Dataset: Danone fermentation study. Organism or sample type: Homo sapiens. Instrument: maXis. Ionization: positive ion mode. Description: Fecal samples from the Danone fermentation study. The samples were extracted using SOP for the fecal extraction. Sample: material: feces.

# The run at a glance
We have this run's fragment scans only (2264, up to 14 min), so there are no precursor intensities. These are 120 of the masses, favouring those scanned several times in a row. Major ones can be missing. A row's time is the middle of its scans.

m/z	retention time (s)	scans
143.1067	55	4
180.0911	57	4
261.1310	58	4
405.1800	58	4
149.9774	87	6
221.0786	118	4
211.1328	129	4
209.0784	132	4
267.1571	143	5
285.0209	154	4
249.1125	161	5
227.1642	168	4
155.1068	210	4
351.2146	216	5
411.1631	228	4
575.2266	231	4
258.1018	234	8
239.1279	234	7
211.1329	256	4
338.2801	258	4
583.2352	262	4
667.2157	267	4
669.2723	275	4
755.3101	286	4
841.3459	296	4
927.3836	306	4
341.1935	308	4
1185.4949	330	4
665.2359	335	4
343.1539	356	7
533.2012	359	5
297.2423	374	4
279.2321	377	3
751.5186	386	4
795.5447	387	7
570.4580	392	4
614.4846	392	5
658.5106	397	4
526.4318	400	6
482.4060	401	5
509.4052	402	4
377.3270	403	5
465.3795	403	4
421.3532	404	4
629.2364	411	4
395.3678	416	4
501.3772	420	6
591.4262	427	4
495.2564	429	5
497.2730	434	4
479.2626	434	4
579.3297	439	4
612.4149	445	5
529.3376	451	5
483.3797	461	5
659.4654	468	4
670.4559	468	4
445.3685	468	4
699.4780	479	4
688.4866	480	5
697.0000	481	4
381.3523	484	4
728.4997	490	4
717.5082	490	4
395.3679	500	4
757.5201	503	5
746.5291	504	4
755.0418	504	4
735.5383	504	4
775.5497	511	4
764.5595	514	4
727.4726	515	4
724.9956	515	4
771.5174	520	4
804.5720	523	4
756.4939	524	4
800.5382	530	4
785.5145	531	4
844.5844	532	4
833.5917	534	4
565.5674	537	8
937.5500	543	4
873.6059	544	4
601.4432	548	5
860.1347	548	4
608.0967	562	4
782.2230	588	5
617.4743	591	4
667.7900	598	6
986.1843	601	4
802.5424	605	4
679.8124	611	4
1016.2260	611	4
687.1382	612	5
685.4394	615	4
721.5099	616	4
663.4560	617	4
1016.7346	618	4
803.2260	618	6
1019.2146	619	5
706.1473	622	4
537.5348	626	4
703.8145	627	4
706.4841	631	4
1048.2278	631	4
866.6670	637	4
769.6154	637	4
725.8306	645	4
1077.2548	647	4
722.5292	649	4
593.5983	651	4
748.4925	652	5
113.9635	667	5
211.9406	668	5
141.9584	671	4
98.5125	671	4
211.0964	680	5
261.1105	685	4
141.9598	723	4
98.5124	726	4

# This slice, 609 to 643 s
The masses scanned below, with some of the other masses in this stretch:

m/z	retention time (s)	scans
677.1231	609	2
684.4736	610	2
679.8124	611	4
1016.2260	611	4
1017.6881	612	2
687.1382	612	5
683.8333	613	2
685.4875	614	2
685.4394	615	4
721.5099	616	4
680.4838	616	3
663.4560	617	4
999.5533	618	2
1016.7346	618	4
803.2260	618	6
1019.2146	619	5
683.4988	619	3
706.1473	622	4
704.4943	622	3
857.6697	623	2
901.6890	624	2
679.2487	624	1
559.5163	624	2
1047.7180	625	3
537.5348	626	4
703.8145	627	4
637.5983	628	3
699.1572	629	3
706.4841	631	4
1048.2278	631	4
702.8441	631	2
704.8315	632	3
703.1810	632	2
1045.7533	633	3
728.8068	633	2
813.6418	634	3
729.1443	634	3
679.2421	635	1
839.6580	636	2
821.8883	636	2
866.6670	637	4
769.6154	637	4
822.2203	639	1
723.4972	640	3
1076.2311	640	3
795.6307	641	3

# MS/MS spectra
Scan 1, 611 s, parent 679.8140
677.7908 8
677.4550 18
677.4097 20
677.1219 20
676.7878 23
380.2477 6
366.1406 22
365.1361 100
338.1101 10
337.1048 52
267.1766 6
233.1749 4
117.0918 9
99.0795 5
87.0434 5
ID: Small ions: 117.0918 C6H13O2+, 87.0434 C4H7O2+. No formula scored well. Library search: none.

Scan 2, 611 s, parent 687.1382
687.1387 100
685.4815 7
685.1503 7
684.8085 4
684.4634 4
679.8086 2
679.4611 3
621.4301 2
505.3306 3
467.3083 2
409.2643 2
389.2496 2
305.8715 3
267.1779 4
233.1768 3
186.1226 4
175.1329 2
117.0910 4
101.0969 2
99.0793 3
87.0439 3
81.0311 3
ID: Small ions: 117.0910 C6H13O2+, 87.0439 C4H7O2+. No formula scored well. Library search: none.

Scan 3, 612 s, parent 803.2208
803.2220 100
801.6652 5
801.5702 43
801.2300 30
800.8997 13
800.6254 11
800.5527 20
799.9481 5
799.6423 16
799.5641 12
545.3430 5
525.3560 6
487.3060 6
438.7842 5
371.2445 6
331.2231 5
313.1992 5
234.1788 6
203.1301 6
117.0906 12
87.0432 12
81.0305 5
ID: Small ions: 87.0432 C4H7O2+. No formula scored well. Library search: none.

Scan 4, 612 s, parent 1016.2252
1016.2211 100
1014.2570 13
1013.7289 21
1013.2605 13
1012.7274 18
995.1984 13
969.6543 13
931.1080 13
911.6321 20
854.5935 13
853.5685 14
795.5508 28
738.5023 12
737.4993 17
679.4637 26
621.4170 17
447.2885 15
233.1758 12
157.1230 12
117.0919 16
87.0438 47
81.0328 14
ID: Small ions: 87.0438 C4H7O2+. No formula scored well. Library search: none.

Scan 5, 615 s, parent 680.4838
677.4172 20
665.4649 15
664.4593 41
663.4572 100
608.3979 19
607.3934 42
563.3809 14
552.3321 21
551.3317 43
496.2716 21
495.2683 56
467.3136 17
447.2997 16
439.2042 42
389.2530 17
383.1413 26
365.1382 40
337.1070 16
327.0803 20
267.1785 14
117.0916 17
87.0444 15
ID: Ion formula probably C42H67NO4P+. A better scan would help confirm this.

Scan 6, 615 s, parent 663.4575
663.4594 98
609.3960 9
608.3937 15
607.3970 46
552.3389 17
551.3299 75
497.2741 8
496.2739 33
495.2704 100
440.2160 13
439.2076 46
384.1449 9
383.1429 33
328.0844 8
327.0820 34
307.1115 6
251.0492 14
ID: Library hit: Tris(2,4-di-tert-butylphenyl)phosphate; C42H63O4P; [M+H]+; CC(C)(C)c1ccc(OP(=O)(Oc2ccc(C(C)(C)C)cc2C(C)(C)C)Oc2ccc(C(C)(C)C)cc2C(C)(C)C)c(C(C)(C)C)c1. Belongs to Organic acids and derivatives > Organic phosphoric acids and derivatives.
Assigned peaks:
551.3299 C34H48O4P+ (C8H16 lost)
663.4594 precursor

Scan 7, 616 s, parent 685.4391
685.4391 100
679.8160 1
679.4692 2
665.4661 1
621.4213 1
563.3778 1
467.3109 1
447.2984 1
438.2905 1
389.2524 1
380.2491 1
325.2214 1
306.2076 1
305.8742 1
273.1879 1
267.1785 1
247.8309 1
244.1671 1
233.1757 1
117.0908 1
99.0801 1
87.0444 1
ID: Appears at about the same time as scan 6, and together they fit one molecule, C42H63O4P, as [M+H]+ there and [M+Na]+ here. The ion is then C42H63NaO4P+.

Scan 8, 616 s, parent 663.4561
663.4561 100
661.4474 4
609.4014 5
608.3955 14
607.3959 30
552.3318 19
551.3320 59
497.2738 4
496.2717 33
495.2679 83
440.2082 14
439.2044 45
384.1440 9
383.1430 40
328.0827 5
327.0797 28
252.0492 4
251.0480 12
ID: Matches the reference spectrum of Tris(2,4-di-tert-butylphenyl)phosphate. Formula C42H63O4P, ion [M+H]+, structure CC(C)(C)c1ccc(OP(=O)(Oc2ccc(C(C)(C)C)cc2C(C)(C)C)Oc2ccc(C(C)(C)C)cc2C(C)(C)C)c(C(C)(C)C)c1. Compound class: Organic phosphoric acids and derivatives.
Assigned peaks:
439.2044 C26H32O4P+
495.2679 C30H40O4P+ (C12H24 lost)
608.3955 C38H57O4P+•
663.4561 precursor

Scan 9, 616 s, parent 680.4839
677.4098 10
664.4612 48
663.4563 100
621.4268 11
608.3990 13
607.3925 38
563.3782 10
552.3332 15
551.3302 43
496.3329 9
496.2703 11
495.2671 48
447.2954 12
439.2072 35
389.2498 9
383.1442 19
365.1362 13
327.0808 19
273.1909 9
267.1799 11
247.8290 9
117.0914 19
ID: Elutes with scan 6, and the two masses fit one molecule, C42H63O4P, as [M+H]+ there and [M+NH4]+ here. From this scan alone: Neutral losses: NH3 to 663.4563. Small ions: 117.0914 C6H13O2+. Candidate ion formulas, none certain: C37H66N3O8+ 0.49. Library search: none.

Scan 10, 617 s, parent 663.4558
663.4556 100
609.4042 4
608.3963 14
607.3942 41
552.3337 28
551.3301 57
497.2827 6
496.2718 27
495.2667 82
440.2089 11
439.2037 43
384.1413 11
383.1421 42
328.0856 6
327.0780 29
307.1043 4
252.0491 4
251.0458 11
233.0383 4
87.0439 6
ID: Tris(2,4-di-tert-butylphenyl)phosphate, C42H63O4P, [M+H]+, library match (level 2). SMILES CC(C)(C)c1cc(C(C)(C)C)ccc1OP(=O)(Oc1ccc(C(C)(C)C)cc1C(C)(C)C)Oc1ccc(C(C)(C)C)cc1C(C)(C)C. Class: Organic phosphoric acids and derivatives.
Assigned peaks:
327.0780 C18H16O4P+
383.1421 C22H24O4P+
439.2037 C26H32O4P+
495.2667 C30H40O4P+ (C12H24 lost)
551.3301 C34H48O4P+ (C8H16 lost)
663.4556 precursor

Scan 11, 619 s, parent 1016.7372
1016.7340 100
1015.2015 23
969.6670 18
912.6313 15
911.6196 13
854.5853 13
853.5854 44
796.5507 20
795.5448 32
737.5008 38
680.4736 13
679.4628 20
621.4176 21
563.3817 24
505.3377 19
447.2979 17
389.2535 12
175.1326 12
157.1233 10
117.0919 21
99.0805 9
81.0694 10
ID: Small ions: 99.0805 C6H11O+, 81.0694 C6H9+. No formula scored well. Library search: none.

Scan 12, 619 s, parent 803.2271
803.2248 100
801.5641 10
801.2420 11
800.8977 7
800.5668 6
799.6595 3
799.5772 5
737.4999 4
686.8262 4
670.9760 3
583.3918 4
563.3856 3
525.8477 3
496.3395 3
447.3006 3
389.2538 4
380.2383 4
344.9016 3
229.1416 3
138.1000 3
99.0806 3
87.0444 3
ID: Small ions: 99.0806 C6H11O+, 87.0444 C4H7O2+. No formula scored well. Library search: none.

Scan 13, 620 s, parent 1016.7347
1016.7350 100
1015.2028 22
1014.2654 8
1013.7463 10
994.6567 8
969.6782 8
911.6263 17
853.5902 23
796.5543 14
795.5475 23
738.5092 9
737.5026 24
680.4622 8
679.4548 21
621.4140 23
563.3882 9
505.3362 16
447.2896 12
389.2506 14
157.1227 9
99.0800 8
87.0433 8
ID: Small ions: 157.1227 C9H17O2+, 87.0433 C4H7O2+. No formula scored well. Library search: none.

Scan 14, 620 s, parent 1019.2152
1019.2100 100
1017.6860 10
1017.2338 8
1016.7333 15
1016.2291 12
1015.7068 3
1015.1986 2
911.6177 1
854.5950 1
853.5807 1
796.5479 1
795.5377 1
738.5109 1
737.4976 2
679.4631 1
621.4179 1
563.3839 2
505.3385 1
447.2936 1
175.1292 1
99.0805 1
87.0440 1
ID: Small ions: 99.0805 C6H11O+, 87.0440 C4H7O2+. No formula scored well. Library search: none.

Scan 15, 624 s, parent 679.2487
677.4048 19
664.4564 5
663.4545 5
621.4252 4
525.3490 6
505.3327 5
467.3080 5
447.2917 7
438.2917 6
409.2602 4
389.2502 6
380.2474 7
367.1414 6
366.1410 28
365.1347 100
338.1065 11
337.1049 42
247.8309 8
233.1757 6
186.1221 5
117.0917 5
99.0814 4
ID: Ion formula probably C35H35N8O5S+. A better scan would help confirm this.
Assigned peaks:
117.0917 C6H13O2+
Structure candidates for C35H34N8O5S [M+H]+, most likely first:
[C-]#[N+]C(=Cc1cc2c(s1)-c1ccc(N(C)CCOC(=O)NCc3ccc(COc4nc(N)nc5nc[nH]c45)cc3)cc1C2(C)C)C(=O)OC, p=13%
COC(=O)C(C#N)=Cc1cc2c(s1)-c1ccc(N(C)CCOC(=O)NCc3ccc(COc4nc(N)nc5nc[nH]c45)cc3)cc1C2(C)C, p=8%
something else, p=79%

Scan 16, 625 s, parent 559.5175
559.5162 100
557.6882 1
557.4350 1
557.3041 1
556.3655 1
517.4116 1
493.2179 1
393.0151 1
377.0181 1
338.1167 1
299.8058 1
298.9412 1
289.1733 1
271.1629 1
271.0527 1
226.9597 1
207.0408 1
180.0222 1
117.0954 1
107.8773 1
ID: Ion formula C34H68N2NaO2+; adduct and structure open. This ion alone may not settle the call.

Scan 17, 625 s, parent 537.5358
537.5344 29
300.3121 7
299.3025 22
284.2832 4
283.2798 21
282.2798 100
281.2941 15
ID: Tentatively N-[2-(hexadecanoylamino)ethyl]hexadecanamide, CCCCCCCCCCCCCCCC(=O)NCCNC(=O)CCCCCCCCCCCCCCC or a related isomer (C34H68N2O2, [M+H]+). A better scan would help confirm this.
Assigned peaks:
281.2941 C18H37N2+
282.2798 C18H36NO+
537.5344 precursor

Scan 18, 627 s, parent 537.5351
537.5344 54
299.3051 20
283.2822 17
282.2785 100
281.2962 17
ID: Tentatively N-[2-(hexadecanoylamino)ethyl]hexadecanamide, CCCCCCCCCCCCCCCC(=O)NCCNC(=O)CCCCCCCCCCCCCCC or a related isomer (C34H68N2O2, [M+H]+). Likely class: Fatty Acyls.
Assigned peaks:
281.2962 C18H37N2+
282.2785 C18H36NO+
299.3051 C18H39N2O+
537.5344 precursor

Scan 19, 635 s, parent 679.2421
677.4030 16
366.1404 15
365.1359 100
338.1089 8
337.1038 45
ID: Ion formula probably C35H35N8O5S+. A better scan would help confirm this.
Structure candidates for C35H34N8O5S [M+H]+, most likely first:
[C-]#[N+]C(=Cc1cc2c(s1)-c1ccc(N(C)CCOC(=O)NCc3ccc(COc4nc(N)nc5nc[nH]c45)cc3)cc1C2(C)C)C(=O)OC, p=13%
COC(=O)C(C#N)=Cc1cc2c(s1)-c1ccc(N(C)CCOC(=O)NCc3ccc(COc4nc(N)nc5nc[nH]c45)cc3)cc1C2(C)C, p=6%
something else, p=81%

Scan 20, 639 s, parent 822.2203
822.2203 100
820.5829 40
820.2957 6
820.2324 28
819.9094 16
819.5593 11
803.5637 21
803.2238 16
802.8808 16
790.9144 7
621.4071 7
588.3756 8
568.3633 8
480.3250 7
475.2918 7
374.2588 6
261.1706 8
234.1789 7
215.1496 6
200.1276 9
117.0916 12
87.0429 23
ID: Small ions: 117.0916 C6H13O2+. No formula scored well. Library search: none.

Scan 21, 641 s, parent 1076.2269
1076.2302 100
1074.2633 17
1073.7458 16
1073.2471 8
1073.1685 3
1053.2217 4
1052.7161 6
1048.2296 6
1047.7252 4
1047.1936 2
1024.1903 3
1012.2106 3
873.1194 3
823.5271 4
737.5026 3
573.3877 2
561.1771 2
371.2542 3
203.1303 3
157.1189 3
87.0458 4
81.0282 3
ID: Neutral losses: CO to 1048.2296, CH2O2 + H2O to 1012.2106. No formula scored well. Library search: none.

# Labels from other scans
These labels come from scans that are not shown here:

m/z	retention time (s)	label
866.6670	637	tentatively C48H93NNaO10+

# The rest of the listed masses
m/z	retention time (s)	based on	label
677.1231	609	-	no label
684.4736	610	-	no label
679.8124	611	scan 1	no label
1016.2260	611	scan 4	no label
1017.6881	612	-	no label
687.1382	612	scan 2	no label
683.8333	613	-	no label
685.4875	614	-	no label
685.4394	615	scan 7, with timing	probably [M+Na]+ of the molecule that gives 663.4560 (putatively Tris(2,4-di-tert-butylphenyl)phosphate), usually a lab contaminant
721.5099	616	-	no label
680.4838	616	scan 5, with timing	probably [M+NH4]+ of the molecule that gives 663.4560 (putatively Tris(2,4-di-tert-butylphenyl)phosphate), usually a lab contaminant
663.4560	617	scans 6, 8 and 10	putatively Tris(2,4-di-tert-butylphenyl)phosphate, C42H63O4P [M+H]+, usually a lab contaminant
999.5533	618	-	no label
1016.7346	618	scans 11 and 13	no label
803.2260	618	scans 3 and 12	no label
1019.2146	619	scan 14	no label
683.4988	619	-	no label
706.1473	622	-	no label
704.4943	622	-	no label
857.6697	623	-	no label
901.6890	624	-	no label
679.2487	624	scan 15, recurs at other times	tentatively C35H35N8O5S+ (perhaps background, or a peak's tail)
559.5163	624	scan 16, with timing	probably [M+Na]+ of the molecule that gives 537.5348 (tentatively N-[2-(hexadecanoylamino)ethyl]hexadecanamide or an isomer), usually a lab contaminant
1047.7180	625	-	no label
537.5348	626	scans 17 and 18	tentatively N-[2-(hexadecanoylamino)ethyl]hexadecanamide or an isomer, C34H68N2O2 [M+H]+, usually a lab contaminant
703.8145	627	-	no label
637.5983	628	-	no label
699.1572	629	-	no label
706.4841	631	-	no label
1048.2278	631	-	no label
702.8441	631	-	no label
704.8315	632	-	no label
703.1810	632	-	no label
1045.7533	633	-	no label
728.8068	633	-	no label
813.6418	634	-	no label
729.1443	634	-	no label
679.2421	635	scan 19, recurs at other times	tentatively C35H35N8O5S+ (perhaps background, or a peak's tail)
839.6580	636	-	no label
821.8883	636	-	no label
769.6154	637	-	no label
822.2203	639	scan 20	no label
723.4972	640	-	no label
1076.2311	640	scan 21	no label
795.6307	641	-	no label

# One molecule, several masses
- At 617 s, 3 masses probably come from one molecule, putatively Tris(2,4-di-tert-butylphenyl)phosphate (C42H63O4P), usually a lab contaminant: 663.4560 [M+H]+, 685.4394 [M+Na]+ and 680.4838 [M+NH4]+.
- At 626 s, 2 masses probably come from one molecule, tentatively N-[2-(hexadecanoylamino)ethyl]hexadecanamide or an isomer (C34H68N2O2), usually a lab contaminant: 537.5348 [M+H]+ and 559.5163 [M+Na]+.